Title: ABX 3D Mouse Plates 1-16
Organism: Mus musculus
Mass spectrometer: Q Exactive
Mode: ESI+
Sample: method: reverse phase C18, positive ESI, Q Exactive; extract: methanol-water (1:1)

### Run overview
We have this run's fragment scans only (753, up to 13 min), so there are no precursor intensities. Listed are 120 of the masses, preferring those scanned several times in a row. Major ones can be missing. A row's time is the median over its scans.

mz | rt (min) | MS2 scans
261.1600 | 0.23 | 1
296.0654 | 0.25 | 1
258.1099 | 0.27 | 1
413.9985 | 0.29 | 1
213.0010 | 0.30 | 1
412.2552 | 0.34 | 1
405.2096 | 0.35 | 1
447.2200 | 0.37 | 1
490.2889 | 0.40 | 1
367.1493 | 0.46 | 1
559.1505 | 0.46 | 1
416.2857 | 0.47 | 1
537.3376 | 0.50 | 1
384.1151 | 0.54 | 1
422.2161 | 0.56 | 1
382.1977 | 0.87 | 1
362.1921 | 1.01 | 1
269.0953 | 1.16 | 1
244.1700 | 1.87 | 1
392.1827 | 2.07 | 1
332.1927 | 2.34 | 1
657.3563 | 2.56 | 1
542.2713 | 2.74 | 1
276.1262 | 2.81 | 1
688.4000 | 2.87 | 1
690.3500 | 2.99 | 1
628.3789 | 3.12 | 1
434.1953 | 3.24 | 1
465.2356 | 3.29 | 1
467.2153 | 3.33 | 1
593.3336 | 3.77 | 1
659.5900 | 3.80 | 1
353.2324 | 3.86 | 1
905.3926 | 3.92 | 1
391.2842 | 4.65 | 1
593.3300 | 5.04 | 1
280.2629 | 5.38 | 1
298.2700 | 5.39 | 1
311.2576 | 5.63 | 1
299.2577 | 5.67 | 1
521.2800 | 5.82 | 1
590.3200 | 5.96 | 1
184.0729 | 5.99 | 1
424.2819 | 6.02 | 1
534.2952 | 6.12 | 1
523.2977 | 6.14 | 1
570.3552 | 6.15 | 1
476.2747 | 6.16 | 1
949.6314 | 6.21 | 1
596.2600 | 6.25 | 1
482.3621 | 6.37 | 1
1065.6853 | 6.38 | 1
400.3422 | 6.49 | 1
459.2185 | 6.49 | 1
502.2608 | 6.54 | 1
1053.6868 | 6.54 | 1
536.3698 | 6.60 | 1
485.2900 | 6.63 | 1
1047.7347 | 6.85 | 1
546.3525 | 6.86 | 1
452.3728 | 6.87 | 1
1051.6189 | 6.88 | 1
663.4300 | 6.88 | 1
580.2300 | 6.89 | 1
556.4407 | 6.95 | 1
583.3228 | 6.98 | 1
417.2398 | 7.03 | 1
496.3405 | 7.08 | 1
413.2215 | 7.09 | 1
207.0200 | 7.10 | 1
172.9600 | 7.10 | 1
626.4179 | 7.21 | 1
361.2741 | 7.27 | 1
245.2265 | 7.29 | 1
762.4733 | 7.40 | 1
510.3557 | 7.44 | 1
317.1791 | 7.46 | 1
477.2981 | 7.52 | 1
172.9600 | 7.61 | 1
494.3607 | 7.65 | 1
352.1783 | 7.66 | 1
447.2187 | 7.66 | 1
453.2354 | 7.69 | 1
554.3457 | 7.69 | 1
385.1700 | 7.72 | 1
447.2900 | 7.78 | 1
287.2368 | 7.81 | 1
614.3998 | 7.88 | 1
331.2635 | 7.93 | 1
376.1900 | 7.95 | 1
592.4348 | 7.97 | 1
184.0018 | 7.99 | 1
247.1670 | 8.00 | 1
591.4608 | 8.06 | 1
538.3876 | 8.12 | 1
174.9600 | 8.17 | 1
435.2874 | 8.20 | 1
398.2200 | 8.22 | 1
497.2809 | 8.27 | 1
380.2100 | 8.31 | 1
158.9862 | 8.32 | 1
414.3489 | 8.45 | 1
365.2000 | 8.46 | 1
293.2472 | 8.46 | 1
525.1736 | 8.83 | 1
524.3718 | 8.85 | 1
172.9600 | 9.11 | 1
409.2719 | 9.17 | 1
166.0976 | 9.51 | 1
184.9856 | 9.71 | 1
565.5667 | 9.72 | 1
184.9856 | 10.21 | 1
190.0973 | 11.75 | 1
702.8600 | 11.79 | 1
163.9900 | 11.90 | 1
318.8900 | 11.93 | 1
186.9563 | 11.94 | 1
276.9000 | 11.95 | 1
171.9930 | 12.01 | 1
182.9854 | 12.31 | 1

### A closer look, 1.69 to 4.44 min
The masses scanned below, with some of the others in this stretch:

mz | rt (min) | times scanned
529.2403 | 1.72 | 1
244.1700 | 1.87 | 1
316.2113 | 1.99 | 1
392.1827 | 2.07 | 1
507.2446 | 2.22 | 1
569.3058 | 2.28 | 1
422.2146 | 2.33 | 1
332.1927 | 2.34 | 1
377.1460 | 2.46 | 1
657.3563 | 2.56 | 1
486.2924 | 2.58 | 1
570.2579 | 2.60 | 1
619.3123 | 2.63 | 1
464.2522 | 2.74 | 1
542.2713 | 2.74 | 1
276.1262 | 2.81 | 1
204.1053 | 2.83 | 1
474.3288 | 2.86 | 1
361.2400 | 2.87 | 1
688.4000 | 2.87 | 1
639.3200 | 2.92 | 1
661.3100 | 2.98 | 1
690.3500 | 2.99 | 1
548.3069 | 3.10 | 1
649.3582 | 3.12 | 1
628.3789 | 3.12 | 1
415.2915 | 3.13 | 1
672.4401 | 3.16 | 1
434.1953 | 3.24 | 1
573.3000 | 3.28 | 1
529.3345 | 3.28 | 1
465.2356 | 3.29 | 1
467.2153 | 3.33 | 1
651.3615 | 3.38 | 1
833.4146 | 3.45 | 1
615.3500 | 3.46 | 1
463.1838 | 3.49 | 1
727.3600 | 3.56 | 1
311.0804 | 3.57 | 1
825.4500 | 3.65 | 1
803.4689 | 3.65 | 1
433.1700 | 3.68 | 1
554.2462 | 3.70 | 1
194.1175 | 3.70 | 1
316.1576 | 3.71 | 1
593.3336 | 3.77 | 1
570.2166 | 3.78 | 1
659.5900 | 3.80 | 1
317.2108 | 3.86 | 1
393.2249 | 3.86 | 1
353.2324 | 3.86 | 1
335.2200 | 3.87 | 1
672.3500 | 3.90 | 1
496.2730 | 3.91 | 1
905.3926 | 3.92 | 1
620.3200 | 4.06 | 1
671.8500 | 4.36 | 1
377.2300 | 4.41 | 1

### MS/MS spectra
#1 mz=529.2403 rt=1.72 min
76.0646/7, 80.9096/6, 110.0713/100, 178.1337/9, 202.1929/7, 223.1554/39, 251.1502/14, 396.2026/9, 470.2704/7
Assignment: Tentative composition C25H33N6O7+. Estimated probability 0.61.
Peaks:
  251.1502: C12H19N4O2+
  223.1554: C11H19N4O+
  178.1337: C10H16N3+
  110.0713: C5H8N3+

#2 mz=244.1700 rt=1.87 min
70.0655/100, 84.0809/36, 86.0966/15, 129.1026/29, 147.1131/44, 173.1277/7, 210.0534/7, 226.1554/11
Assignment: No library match. No formula scored well. By mass alone: 86.0966 C5H12N+, 84.0809 C5H10N+, 70.0655 C4H8N+.

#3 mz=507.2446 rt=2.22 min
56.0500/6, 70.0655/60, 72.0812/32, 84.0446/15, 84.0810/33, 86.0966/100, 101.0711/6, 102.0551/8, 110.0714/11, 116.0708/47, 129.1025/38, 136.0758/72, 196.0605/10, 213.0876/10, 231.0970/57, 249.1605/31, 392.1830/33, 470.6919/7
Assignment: Ion C24H35N4O8+, likely [M+H]+ of C24H34N4O8; structure open. Estimated probability 1.00. Likely class: Polypeptides.
Peaks:
  392.1830: C19H26N3O6+
  249.1605: C14H21N2O2+
  231.0970: C9H15N2O5+
  213.0876: C9H13N2O4+
  196.0605: C9H10NO4+
  136.0758: C8H10NO+
  129.1025: C6H13N2O+
  116.0708: C5H10NO2+
  110.0714: C5H8N3+
  102.0551: C4H8NO2+
  101.0711: C4H9N2O+
  86.0966: C5H12N+
  84.0810: C5H10N+
  84.0446: C4H6NO+
  72.0812: C4H10N+
  70.0655: C4H8N+
  56.0500: C3H6N+

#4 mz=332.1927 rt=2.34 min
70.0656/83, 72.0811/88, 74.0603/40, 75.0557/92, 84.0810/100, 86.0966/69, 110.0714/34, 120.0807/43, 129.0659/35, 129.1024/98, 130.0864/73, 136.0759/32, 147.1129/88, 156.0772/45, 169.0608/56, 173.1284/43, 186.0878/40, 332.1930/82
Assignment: Ion C13H26N5O5+, likely [M+H]+ of C13H25N5O5; structure open. Estimated probability 0.89. Likely class: Polypeptides.
Peaks:
  332.1930: C13H26N5O5+ precursor
  186.0878: C7H12N3O3+
  173.1284: C8H17N2O2+
  169.0608: C7H9N2O3+
  156.0772: C6H10N3O2+
  147.1129: C6H15N2O2+
  136.0759: C8H10NO+
  130.0864: C6H12NO2+
  129.1024: C6H13N2O+
  129.0659: C5H9N2O2+
  120.0807: C8H10N+
  110.0714: C5H8N3+
  86.0966: C5H12N+
  84.0810: C5H10N+
  75.0557: C2H7N2O+
  74.0603: C3H8NO+
  72.0811: C4H10N+
  70.0656: C4H8N+
Chance of each structure for C13H25N5O5 [M+H]+:
  Gly-Gln-Lys, NCCCCC(NC(=O)C(CCC(N)=O)NC(=O)CN)C(=O)O (0.15)
  something else (0.85)

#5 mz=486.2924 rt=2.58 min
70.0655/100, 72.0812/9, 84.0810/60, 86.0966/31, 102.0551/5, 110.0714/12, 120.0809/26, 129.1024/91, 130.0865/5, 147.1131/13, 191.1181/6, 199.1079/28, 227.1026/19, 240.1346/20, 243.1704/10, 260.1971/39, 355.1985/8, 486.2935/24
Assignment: Ion C22H40N5O7+, likely [M+H]+ of C22H39N5O7; structure open. Estimated probability 0.98.
Peaks:
  486.2935: C22H40N5O7+ precursor
  355.1985: C16H27N4O5+
  260.1971: C12H26N3O3+
  243.1704: C12H23N2O3+
  240.1346: C11H18N3O3+
  227.1026: C10H15N2O4+
  199.1079: C9H15N2O3+
  191.1181: C11H15N2O+
  147.1131: C6H15N2O2+
  130.0865: C6H12NO2+
  129.1024: C6H13N2O+
  120.0809: C8H10N+
  110.0714: C5H8N3+
  102.0551: C4H8NO2+
  86.0966: C5H12N+
  84.0810: C5H10N+
  72.0812: C4H10N+
  70.0655: C4H8N+
Chance of each structure for C22H39N5O7 [M+H]+:
  CCC(C)C(NC(=O)C(CCCCN)NC(=O)C(CCC(=O)O)NC(=O)C1CCCN1)C(=O)O (in silico) (0.07)
  CC(C)CC(NC(=O)C(CCCCN)NC(=O)C(CCC(=O)O)NC(=O)C1CCCN1)C(=O)O (in silico) (0.05)
  something else (0.88)

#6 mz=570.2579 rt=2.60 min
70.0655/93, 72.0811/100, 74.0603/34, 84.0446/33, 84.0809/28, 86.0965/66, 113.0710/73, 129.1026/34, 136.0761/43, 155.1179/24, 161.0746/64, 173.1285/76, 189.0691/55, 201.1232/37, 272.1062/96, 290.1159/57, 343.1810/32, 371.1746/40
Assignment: Ion C25H40N5O8S+, likely [M+H]+ of C25H39N5O8S; structure open. Estimated probability 0.98.
Peaks:
  201.1232: C9H17N2O3+
  173.1285: C8H17N2O2+
  161.0746: C6H13N2OS+
  155.1179: C8H15N2O+
  136.0761: C8H10NO+
  129.1026: C6H13N2O+
  113.0710: C5H9N2O+
  86.0965: C5H12N+
  84.0809: C5H10N+
  84.0446: C4H6NO+
  74.0603: C3H8NO+
  72.0811: C4H10N+
  70.0655: C4H8N+
Chance of each structure for C25H39N5O8S [M+H]+:
  CSCCC(NC(=O)CN)C(=O)NC(C(=O)NC(C(=O)NC(Cc1ccc(O)cc1)C(=O)O)C(C)C)C(C)O (in silico) (0.19)
  something else (0.81)

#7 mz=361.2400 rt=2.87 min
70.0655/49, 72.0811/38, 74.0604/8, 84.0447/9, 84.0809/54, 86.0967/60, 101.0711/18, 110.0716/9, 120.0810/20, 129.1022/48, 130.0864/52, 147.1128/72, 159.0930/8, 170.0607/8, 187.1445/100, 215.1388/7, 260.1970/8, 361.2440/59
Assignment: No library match. No formula scored well. By mass alone: 147.1128 C6H15N2O2+, 130.0864 C6H12NO2+, 129.1022 C6H13N2O+, 120.0810 C8H10N+, 110.0716 C5H8N3+, 101.0711 C4H9N2O+, 86.0967 C5H12N+, 84.0809 C5H10N+, 84.0447 C4H6NO+, 74.0604 C3H8NO+, 72.0811 C4H10N+, 70.0655 C4H8N+.

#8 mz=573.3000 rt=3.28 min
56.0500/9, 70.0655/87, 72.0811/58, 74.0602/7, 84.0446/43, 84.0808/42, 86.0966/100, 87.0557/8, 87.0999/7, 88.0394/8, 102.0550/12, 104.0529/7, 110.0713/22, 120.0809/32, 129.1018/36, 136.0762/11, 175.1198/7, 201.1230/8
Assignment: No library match. No formula scored well. By mass alone: 136.0762 C8H10NO+, 120.0809 C8H10N+, 110.0713 C5H8N3+, 102.0550 C4H8NO2+, 88.0394 C3H6NO2+, 87.0557 C3H7N2O+, 86.0966 C5H12N+, 84.0808 C5H10N+, 84.0446 C4H6NO+, 74.0602 C3H8NO+, 72.0811 C4H10N+, 70.0655 C4H8N+, 56.0500 C3H6N+.

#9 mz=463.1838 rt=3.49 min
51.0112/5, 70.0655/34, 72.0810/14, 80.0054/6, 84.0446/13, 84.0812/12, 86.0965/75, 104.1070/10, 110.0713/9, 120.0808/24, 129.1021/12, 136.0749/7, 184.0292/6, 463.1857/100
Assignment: [M+Na]+ of C24H28N2O6; best candidate, uncertain: Diferuloyl putrescine, COc1cc(C=CC(=O)NCCCCNC(=O)C=Cc2ccc(O)c(OC)c2)ccc1O. Estimated probability 0.66.
Peaks:
  463.1857: C24H28N2NaO6+ precursor
  136.0749: C8H10NO+
  129.1021: C6H13N2O+
  120.0808: C8H10N+
  104.1070: C5H14NO+
  86.0965: C5H12N+
  84.0812: C5H10N+
  84.0446: C4H6NO+
  72.0810: C4H10N+
  70.0655: C4H8N+
Chance of each structure for C24H28N2O6 [M+Na]+:
  Diferuloyl putrescine, COc1cc(C=CC(=O)NCCCCNC(=O)C=Cc2ccc(O)c(OC)c2)ccc1O (0.66)
  COc1ccc(C=CC(=O)NCCCCNC(=O)C=Cc2ccc(OC)c(O)c2)cc1O (0.05)
  something else (0.29)

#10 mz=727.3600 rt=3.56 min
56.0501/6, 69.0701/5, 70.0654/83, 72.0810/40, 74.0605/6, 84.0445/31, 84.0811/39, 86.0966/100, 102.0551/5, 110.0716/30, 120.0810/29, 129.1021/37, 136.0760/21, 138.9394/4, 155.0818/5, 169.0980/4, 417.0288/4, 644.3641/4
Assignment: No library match. Ranked ion formulas (unconfirmed): C30H55N4O16+ 0.32. By mass alone: 136.0760 C8H10NO+, 129.1021 C6H13N2O+, 120.0810 C8H10N+, 110.0716 C5H8N3+, 102.0551 C4H8NO2+, 86.0966 C5H12N+, 84.0811 C5H10N+, 84.0445 C4H6NO+, 74.0605 C3H8NO+, 72.0810 C4H10N+, 70.0654 C4H8N+, 56.0501 C3H6N+.

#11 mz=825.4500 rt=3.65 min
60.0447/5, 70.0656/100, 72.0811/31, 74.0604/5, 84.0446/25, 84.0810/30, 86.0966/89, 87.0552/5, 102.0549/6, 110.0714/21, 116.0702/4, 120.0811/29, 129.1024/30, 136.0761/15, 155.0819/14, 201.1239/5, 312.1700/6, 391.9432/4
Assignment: Tentative composition C41H61N8O10+. A better scan would help confirm this. Estimated probability 0.76.
Peaks:
  312.1700: C18H22N3O2+
  201.1239: C9H17N2O3+
  155.0819: C7H11N2O2+
  136.0761: C8H10NO+
  129.1024: C6H13N2O+
  120.0811: C8H10N+
  116.0702: C5H10NO2+
  110.0714: C5H8N3+
  102.0549: C4H8NO2+
  87.0552: C3H7N2O+
  86.0966: C5H12N+
  84.0810: C5H10N+
  84.0446: C4H6NO+
  74.0604: C3H8NO+
  72.0811: C4H10N+
  70.0656: C4H8N+
  60.0447: C2H6NO+

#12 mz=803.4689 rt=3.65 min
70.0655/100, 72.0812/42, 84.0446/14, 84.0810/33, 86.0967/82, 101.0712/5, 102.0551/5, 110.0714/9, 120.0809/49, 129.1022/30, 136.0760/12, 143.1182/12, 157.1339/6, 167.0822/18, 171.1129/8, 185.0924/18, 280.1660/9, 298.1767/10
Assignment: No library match. No formula scored well. By mass alone: 171.1129 C8H15N2O2+, 167.0822 C8H11N2O2+, 157.1339 C8H17N2O+, 143.1182 C7H15N2O+, 136.0760 C8H10NO+, 129.1022 C6H13N2O+, 120.0809 C8H10N+, 110.0714 C5H8N3+, 102.0551 C4H8NO2+, 101.0712 C4H9N2O+, 86.0967 C5H12N+, 84.0810 C5H10N+, 84.0446 C4H6NO+, 72.0812 C4H10N+, 70.0655 C4H8N+.

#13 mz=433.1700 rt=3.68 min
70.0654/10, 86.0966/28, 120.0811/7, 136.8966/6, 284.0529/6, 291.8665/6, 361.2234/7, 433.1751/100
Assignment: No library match. No formula scored well. By mass alone: 120.0811 C8H10N+, 86.0966 C5H12N+, 70.0654 C4H8N+.

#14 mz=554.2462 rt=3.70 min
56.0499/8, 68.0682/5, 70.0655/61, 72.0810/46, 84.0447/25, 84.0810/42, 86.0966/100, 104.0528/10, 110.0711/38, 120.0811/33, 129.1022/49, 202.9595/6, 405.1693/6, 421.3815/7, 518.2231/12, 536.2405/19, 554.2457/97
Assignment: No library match. No formula scored well. By mass alone: 129.1022 C6H13N2O+, 120.0811 C8H10N+, 110.0711 C5H8N3+, 86.0966 C5H12N+, 84.0810 C5H10N+, 84.0447 C4H6NO+, 72.0810 C4H10N+, 70.0655 C4H8N+, 56.0499 C3H6N+.

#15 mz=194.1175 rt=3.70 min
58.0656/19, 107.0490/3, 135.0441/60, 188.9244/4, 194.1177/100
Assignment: [M]+ of C11H16NO2; best candidate, uncertain: (4-carboxyphenyl)methyl-trimethylazanium, C[N+](C)(C)Cc1ccc(C(=O)O)cc1. Estimated probability 0.57.
Peaks:
  194.1177: C11H16NO2+ precursor
  135.0441: C8H7O2+
  107.0490: C7H7O+
  58.0656: C3H8N+
Chance of each structure for C11H16NO2 [M]+:
  (4-carboxyphenyl)methyl-trimethylazanium, C[N+](C)(C)Cc1ccc(C(=O)O)cc1 (0.57)
  (3-carboxyphenyl)methyl-trimethylazanium, C[N+](C)(C)Cc1cccc(C(=O)O)c1 (0.06)
  something else (0.37)

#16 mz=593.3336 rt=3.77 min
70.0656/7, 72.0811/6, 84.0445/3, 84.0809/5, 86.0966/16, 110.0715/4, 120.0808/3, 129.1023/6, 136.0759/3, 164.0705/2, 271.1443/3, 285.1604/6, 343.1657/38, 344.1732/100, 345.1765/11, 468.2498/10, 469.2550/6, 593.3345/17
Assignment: Ion C33H45N4O6+, likely [M+H]+ of C33H44N4O6; structure open. Estimated probability 0.74. Likely class: Tetrapyrroles and derivatives.
Peaks:
  593.3345: C33H45N4O6+ precursor
  468.2498: C26H34N3O5+
  344.1732: C19H24N2O4+•
  343.1657: C19H23N2O4+
  285.1604: C17H21N2O2+
  129.1023: C6H13N2O+
  86.0966: C5H12N+
  84.0809: C5H10N+
  72.0811: C4H10N+
  70.0656: C4H8N+
Chance of each structure for C33H44N4O6 [M+H]+:
  CCC1=C(C)C(Cc2[nH]c(C=C3N=C(CC4NC(=O)C(C)C4CC)C(C)=C3CCC(=O)O)c(CCC(=O)O)c2C)NC1=O (in silico) (0.16)
  something else (0.84)

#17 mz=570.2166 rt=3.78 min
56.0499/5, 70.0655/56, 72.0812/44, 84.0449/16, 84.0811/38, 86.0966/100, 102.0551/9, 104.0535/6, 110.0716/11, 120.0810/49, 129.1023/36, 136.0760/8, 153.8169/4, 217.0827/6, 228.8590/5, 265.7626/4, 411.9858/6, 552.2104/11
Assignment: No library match. No formula scored well. By mass alone: 136.0760 C8H10NO+, 129.1023 C6H13N2O+, 120.0810 C8H10N+, 110.0716 C5H8N3+, 102.0551 C4H8NO2+, 86.0966 C5H12N+, 84.0811 C5H10N+, 84.0449 C4H6NO+, 72.0812 C4H10N+, 70.0655 C4H8N+, 56.0499 C3H6N+.

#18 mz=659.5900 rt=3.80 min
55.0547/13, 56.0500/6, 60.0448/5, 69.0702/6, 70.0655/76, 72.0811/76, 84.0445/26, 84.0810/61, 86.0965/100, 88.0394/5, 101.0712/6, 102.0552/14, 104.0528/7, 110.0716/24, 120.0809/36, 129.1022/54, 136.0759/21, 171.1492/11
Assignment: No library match. No formula scored well. By mass alone: 171.1492 C9H19N2O+, 136.0759 C8H10NO+, 129.1022 C6H13N2O+, 120.0809 C8H10N+, 110.0716 C5H8N3+, 102.0552 C4H8NO2+, 101.0712 C4H9N2O+, 88.0394 C3H6NO2+, 86.0965 C5H12N+, 84.0810 C5H10N+, 84.0445 C4H6NO+, 72.0811 C4H10N+, 70.0655 C4H8N+, 69.0702 C5H9+, 56.0500 C3H6N+, 55.0547 C4H7+.

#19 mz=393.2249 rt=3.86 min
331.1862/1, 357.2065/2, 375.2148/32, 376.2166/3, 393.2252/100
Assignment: [M+Na]+ of C20H34O6; best candidate, uncertain: 6-keto-PGF1a, CCCCCC(O)C=CC1C(O)CC(O)C1CC(=O)CCCCC(=O)O. Estimated probability 0.65.
Peaks:
  393.2252: C20H34NaO6+ precursor
  375.2148: C20H32NaO5+
Chance of each structure for C20H34O6 [M+Na]+:
  6-keto-PGF1a, CCCCCC(O)C=CC1C(O)CC(O)C1CC(=O)CCCCC(=O)O (0.65)
  TXB2, CCCCCC(O)C=CC1OC(O)CC(O)C1CC=CCCCC(=O)O (0.12)
  19R-Hydroxy-PGE1, CC(O)CCCC(O)C=CC1C(O)CC(=O)C1CCCCCCC(=O)O (0.06)
  something else (0.17)

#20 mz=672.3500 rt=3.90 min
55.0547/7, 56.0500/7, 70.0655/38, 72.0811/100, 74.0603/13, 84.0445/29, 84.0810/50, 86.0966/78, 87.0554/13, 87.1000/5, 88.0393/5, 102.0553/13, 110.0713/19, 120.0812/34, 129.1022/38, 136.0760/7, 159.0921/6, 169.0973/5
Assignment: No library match. No formula scored well. By mass alone: 169.0973 C8H13N2O2+, 159.0921 C10H11N2+, 136.0760 C8H10NO+, 129.1022 C6H13N2O+, 120.0812 C8H10N+, 110.0713 C5H8N3+, 102.0553 C4H8NO2+, 88.0393 C3H6NO2+, 87.0554 C3H7N2O+, 86.0966 C5H12N+, 84.0810 C5H10N+, 84.0445 C4H6NO+, 74.0603 C3H8NO+, 72.0811 C4H10N+, 70.0655 C4H8N+, 56.0500 C3H6N+, 55.0547 C4H7+.

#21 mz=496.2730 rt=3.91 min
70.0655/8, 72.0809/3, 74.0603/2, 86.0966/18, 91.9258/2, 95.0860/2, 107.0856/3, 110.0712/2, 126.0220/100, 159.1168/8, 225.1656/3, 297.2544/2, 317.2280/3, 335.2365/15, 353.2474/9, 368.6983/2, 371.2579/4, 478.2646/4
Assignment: Ion C26H42NO6S+, likely [M+H]+ of C26H41NO6S; structure open. Estimated probability 0.81. Likely class: Steroids and steroid derivatives.
Peaks:
  353.2474: C24H33O2+
  335.2365: C24H31O+
  159.1168: C12H15+
  126.0220: C2H8NO3S+
  86.0966: C5H12N+
  70.0655: C4H8N+

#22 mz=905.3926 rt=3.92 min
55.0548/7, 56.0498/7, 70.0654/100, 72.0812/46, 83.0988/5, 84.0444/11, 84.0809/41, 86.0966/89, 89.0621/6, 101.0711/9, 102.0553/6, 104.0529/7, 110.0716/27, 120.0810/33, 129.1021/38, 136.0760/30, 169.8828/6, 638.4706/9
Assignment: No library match. No formula scored well. By mass alone: 136.0760 C8H10NO+, 129.1021 C6H13N2O+, 120.0810 C8H10N+, 110.0716 C5H8N3+, 102.0553 C4H8NO2+, 101.0711 C4H9N2O+, 86.0966 C5H12N+, 84.0809 C5H10N+, 84.0444 C4H6NO+, 72.0812 C4H10N+, 70.0654 C4H8N+, 56.0498 C3H6N+, 55.0548 C4H7+.

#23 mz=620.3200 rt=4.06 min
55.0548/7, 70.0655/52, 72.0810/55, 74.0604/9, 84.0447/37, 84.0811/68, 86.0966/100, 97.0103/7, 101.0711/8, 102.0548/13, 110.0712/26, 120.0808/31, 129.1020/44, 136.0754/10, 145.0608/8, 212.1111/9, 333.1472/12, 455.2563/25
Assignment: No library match. No formula scored well. By mass alone: 145.0608 C5H9N2O3+, 136.0754 C8H10NO+, 129.1020 C6H13N2O+, 120.0808 C8H10N+, 110.0712 C5H8N3+, 102.0548 C4H8NO2+, 101.0711 C4H9N2O+, 86.0966 C5H12N+, 84.0811 C5H10N+, 84.0447 C4H6NO+, 74.0604 C3H8NO+, 72.0810 C4H10N+, 70.0655 C4H8N+, 55.0548 C4H7+.

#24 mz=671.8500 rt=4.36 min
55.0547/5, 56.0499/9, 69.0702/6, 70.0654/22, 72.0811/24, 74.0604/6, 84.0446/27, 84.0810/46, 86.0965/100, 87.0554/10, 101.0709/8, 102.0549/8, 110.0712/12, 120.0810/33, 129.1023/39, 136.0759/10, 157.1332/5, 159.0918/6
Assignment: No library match. No formula scored well. By mass alone: 159.0918 C10H11N2+, 136.0759 C8H10NO+, 129.1023 C6H13N2O+, 120.0810 C8H10N+, 110.0712 C5H8N3+, 102.0549 C4H8NO2+, 101.0709 C4H9N2O+, 87.0554 C3H7N2O+, 86.0965 C5H12N+, 84.0810 C5H10N+, 84.0446 C4H6NO+, 74.0604 C3H8NO+, 72.0811 C4H10N+, 70.0654 C4H8N+, 69.0702 C5H9+, 56.0499 C3H6N+, 55.0547 C4H7+.

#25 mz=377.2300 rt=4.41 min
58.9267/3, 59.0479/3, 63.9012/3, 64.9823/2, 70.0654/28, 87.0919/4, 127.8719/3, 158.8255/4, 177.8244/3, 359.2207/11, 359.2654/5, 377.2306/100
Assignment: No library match. No formula scored well. Losses from the precursor: H2O to 359.2207. By mass alone: 87.0919 C4H11N2+, 70.0654 C4H8N+.

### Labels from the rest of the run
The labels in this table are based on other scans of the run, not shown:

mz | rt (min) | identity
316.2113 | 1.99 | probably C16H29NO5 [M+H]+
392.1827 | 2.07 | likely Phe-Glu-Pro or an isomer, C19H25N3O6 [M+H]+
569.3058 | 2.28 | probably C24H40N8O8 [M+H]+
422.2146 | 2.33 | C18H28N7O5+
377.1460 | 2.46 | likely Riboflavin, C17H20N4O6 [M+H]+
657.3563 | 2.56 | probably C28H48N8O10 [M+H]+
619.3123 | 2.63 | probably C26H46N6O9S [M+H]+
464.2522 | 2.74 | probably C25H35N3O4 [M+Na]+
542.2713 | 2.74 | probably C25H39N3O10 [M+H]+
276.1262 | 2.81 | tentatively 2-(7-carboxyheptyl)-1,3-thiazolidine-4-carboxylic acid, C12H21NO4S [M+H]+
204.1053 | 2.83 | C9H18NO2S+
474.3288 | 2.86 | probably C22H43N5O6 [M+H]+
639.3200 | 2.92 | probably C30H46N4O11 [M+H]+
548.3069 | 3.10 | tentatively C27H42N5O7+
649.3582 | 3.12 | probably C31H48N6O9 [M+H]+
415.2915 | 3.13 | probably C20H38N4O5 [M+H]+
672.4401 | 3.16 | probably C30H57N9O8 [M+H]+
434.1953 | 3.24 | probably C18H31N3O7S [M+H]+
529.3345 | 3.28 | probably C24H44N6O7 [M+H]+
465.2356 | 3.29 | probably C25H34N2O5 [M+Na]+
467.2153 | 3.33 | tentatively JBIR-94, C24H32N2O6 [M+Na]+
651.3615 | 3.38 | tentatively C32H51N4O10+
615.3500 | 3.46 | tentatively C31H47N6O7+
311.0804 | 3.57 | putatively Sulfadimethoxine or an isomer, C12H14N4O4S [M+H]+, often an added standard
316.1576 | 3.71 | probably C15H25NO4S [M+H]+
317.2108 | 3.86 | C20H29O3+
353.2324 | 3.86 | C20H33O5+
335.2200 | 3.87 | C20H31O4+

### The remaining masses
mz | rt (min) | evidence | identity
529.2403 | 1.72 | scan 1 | tentatively C25H33N6O7+
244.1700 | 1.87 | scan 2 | not assigned
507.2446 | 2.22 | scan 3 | probably C24H34N4O8 [M+H]+
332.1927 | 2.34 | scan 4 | probably C13H25N5O5 [M+H]+
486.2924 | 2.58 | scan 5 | probably C22H39N5O7 [M+H]+
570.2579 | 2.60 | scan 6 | probably C25H39N5O8S [M+H]+
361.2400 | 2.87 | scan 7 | not assigned
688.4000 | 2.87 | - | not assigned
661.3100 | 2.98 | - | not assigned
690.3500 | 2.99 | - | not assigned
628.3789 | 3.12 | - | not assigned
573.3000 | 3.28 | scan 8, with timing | probably [M+2Na-H]+ of the molecule that gives 529.3345 (C24H44N6O7)
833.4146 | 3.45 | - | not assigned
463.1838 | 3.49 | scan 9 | tentatively Diferuloyl putrescine, C24H28N2O6 [M+Na]+
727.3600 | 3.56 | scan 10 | not assigned
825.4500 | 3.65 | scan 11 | tentatively C41H61N8O10+
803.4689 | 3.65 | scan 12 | not assigned
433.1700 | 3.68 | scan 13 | not assigned
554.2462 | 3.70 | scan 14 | not assigned
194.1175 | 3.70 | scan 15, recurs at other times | tentatively (4-carboxyphenyl)methyl-trimethylazanium, C11H16NO2 [M]+, usually a lab contaminant (perhaps background, or a peak's tail)
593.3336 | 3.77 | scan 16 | probably C33H44N4O6 [M+H]+
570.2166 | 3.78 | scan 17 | not assigned
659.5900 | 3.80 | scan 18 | not assigned
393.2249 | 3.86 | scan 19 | tentatively 6-keto-PGF1a, C20H34O6 [M+Na]+
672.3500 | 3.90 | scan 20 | not assigned
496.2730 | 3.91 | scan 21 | probably C26H41NO6S [M+H]+
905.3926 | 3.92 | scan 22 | not assigned
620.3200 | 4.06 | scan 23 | not assigned
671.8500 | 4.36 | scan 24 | not assigned
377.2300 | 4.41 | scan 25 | not assigned

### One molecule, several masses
- At 3.28 min, 2 masses probably come from one molecule, C24H44N6O7: 529.3345 [M+H]+ and 573.3000 [M+2Na-H]+.